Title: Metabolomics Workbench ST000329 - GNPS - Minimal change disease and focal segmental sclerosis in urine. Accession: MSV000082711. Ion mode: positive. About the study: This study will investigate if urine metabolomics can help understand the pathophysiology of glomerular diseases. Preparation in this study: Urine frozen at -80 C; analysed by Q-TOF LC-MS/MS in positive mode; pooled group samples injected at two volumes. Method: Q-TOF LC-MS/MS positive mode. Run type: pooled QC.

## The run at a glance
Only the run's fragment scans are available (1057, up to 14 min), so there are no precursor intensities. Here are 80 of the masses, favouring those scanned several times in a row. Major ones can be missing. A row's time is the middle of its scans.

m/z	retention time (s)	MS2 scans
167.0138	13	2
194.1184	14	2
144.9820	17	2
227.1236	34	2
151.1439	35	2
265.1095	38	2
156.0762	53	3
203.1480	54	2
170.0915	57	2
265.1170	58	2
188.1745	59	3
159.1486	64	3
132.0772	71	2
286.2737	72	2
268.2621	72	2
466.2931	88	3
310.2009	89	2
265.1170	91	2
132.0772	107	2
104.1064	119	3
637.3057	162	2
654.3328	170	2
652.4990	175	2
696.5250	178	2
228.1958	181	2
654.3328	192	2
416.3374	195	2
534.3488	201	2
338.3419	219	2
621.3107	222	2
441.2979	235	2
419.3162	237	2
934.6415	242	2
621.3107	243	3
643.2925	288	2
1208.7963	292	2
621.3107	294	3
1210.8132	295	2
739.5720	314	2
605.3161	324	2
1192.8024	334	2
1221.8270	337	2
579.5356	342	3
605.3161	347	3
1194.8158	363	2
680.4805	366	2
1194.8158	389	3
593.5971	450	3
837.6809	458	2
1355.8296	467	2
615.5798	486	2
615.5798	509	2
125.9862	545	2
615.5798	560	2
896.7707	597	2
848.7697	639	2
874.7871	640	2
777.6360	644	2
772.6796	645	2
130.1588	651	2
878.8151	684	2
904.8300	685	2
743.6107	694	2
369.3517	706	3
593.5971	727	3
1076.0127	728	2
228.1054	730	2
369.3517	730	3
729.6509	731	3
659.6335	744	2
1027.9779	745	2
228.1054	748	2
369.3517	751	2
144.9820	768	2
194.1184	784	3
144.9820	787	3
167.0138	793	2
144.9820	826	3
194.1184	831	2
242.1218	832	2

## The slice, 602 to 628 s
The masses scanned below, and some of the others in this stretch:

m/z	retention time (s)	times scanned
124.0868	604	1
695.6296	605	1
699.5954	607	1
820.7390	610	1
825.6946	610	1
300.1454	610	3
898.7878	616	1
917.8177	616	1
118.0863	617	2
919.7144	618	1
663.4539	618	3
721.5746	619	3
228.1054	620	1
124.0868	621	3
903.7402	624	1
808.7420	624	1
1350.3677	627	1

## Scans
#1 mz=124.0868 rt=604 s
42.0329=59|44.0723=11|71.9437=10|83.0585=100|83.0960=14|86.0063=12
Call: Ion formula C6H10N3+; adduct and structure open. This scan alone may not settle the call. Some main peaks are unassigned, so the spectrum may be mixed.

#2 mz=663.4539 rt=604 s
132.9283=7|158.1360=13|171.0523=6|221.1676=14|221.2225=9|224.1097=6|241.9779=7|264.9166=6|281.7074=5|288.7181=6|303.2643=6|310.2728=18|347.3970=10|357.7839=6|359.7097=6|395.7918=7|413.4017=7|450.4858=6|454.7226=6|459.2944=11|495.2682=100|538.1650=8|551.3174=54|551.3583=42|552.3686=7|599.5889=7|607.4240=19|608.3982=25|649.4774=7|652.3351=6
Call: Tentative composition C42H64O4P+.

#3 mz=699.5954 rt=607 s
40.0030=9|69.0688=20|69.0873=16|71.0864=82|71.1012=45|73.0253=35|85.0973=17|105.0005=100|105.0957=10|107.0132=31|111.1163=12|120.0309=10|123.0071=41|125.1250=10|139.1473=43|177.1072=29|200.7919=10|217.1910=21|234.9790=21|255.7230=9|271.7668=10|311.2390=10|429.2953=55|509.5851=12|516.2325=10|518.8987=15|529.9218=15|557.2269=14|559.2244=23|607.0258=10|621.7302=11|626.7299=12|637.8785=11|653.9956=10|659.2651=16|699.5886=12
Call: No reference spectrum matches. No confident formula. Low-mass fragments fit 139.1473 C10H19+, 111.1163 C8H15+, 71.0864 C5H11+, 69.0688 C5H9+.

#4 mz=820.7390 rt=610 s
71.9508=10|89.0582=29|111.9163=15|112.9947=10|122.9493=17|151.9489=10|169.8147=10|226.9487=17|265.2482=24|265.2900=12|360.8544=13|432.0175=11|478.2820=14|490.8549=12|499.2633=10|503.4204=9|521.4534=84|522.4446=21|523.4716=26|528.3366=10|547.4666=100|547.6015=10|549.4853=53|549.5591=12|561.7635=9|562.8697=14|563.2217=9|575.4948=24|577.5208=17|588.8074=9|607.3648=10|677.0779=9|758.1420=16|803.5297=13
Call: Lipid: TG 48:2 (C51H94O6, [M+NH4]+).
Assigned peaks:
m/z 265.2900 C19H37+
m/z 521.4534 C33H61O4+
m/z 523.4716 C33H63O4+
m/z 547.4666 C35H63O4+
m/z 549.4853 C35H65O4+
m/z 549.5591 C37H73O2+
m/z 577.5208 C37H69O4+

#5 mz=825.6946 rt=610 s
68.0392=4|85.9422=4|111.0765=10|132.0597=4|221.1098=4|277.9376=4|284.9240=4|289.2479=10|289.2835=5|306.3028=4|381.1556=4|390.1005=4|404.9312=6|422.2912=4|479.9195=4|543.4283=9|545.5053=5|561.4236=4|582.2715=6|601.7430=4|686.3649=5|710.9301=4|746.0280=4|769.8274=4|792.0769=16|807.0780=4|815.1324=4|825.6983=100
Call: Comes out with scan 4, and the two masses fit one molecule, C51H94O6, as [M+NH4]+ there and [M+Na]+ here. The ion is then C51H94NaO6+.

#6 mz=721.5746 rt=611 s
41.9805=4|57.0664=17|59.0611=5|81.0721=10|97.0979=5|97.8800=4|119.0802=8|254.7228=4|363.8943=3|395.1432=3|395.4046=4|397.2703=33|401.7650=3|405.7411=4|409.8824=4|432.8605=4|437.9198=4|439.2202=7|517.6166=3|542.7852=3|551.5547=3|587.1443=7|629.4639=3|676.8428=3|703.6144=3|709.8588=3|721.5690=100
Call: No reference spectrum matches. No confident formula. Low-mass fragments fit 119.0802 C4H11N2O2+, 59.0611 C2H7N2+.

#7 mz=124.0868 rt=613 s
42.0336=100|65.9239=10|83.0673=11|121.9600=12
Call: Likely formula C6H9N3 ([M+H]+, ion C6H10N3+). Estimated probability 0.83.
Chance of each structure for C6H9N3 [M+H]+:
benzene-1,3,5-triamine, Nc1cc(N)cc(N)c1: 34%
3,3'-Iminobispropanenitrile, N#CCCNCCC#N: 5%
benzene-1,2,4-triamine, Nc1ccc(N)c(N)c1: 5%
something else: 56%
Assigned peaks:
m/z 42.0336 C2H4N+ (loss of C4H6N2)

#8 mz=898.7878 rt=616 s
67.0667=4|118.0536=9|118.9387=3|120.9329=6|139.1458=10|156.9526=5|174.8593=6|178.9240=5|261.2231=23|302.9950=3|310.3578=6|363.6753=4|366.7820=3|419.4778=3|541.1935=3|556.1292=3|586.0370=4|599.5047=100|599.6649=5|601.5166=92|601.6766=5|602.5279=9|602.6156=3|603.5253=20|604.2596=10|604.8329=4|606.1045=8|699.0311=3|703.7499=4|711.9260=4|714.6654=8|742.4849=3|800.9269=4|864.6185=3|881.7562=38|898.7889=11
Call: triacylglycerol; TG 54:5; C57H100O6; [M+NH4]+.
Assigned peaks:
m/z 599.5047 C39H67O4+
m/z 601.5166 C39H69O4+
m/z 602.5279 C35H72NO6+
m/z 881.7562 C57H101O6+ (loss of NH3)
m/z 898.7889 precursor

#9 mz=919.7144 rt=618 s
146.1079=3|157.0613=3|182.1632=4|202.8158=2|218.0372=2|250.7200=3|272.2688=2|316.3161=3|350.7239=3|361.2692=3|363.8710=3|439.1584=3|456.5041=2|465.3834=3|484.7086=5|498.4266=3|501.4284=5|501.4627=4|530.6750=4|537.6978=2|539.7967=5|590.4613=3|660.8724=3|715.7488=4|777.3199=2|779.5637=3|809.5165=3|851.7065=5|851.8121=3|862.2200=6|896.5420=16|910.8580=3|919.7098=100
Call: Elutes with scan 8, and together they fit one molecule, C57H100O6, as [M+NH4]+ there and [M+K]+ here. So this ion is probably C57H100KO6+.

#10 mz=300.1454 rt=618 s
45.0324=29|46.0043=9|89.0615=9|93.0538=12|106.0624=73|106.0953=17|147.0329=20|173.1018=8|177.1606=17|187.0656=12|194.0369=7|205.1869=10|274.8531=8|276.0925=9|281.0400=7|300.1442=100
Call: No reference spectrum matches. No confident formula. Low-mass fragments fit 93.0538 C3H9O3+, 45.0324 C2H5O+.

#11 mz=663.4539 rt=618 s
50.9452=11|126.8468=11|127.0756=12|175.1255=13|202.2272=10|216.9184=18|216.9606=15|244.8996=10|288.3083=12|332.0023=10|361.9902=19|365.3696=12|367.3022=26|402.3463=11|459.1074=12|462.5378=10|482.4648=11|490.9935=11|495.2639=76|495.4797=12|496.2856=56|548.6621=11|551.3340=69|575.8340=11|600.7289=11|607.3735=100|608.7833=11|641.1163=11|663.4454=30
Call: Ion formula C42H64O4P+; adduct and structure open. This scan alone may not settle the call. Some main peaks are unassigned, so the spectrum may be mixed.

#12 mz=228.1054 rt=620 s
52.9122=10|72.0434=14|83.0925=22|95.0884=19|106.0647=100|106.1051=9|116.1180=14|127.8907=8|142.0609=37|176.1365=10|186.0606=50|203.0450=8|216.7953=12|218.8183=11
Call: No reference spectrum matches. No confident formula. Low-mass fragments fit 106.0647 C7H8N+, 72.0434 C3H6NO+.

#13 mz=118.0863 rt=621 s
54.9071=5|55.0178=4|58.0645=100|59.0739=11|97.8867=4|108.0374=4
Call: Ion formula C5H12NO2+; adduct and structure open. Estimated probability 0.99.
Assigned peaks:
m/z 55.0178 C3H3O+
m/z 58.0645 C3H8N+ (loss of C2H4O2)

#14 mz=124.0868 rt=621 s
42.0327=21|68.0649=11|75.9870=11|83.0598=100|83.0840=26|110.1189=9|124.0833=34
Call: Ion formula C6H10N3+; adduct and structure open. Estimated probability 1.00.
Assigned peaks:
m/z 42.0327 C2H4N+ (loss of C4H6N2)
m/z 83.0598 C4H7N2+ (loss of C2H3N)

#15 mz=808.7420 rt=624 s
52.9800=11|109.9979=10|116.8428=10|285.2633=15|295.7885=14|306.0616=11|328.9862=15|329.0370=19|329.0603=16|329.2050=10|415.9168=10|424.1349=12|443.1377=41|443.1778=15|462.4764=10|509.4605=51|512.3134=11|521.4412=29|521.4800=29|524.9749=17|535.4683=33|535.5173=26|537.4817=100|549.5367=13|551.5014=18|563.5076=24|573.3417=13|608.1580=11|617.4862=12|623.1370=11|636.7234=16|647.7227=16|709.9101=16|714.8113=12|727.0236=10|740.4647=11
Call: Tentative composition C50H98NO6+.

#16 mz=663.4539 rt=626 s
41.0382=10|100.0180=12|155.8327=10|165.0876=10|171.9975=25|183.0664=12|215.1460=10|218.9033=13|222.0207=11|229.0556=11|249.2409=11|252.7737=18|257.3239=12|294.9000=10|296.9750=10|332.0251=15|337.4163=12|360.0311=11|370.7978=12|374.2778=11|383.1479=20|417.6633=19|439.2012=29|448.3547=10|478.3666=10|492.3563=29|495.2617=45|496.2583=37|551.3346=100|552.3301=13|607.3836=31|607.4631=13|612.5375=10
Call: Likely formula C42H63O4P ([M+H]+, ion C42H64O4P+). Some main peaks are unassigned, so the spectrum may be mixed.

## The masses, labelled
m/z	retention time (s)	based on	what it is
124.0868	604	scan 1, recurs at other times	probably C6H10N3+ (the spectrum may be mixed) (perhaps background, or a peak's tail)
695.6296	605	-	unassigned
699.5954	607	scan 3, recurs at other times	unassigned (perhaps background, or a peak's tail)
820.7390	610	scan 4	TG 48:2, C51H94O6 [M+NH4]+
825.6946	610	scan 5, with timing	probably [M+Na]+ of the molecule that gives 820.7390 (TG 48:2)
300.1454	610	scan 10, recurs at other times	unassigned (perhaps background, or a peak's tail)
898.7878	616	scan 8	TG 54:5, C57H100O6 [M+NH4]+
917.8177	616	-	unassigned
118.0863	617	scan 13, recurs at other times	C5H12NO2+ (perhaps background, or a peak's tail)
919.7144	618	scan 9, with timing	probably [M+K]+ of the molecule that gives 898.7878 (TG 54:5)
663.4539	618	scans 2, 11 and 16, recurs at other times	probably C42H63O4P [M+H]+ (the spectrum may be mixed) (perhaps background, or a peak's tail)
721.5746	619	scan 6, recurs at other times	unassigned (perhaps background, or a peak's tail)
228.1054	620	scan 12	unassigned
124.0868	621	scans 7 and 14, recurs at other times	probably C6H9N3 [M+H]+ (perhaps background, or a peak's tail)
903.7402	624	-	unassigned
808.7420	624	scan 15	tentatively C50H98NO6+
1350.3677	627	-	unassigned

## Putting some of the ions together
- At 610 s, 2 masses probably come from one molecule, TG 48:2 (C51H94O6): 820.7390 [M+NH4]+ and 825.6946 [M+Na]+.
- At 616 s, 2 masses probably come from one molecule, TG 54:5 (C57H100O6): 898.7878 [M+NH4]+ and 919.7144 [M+K]+.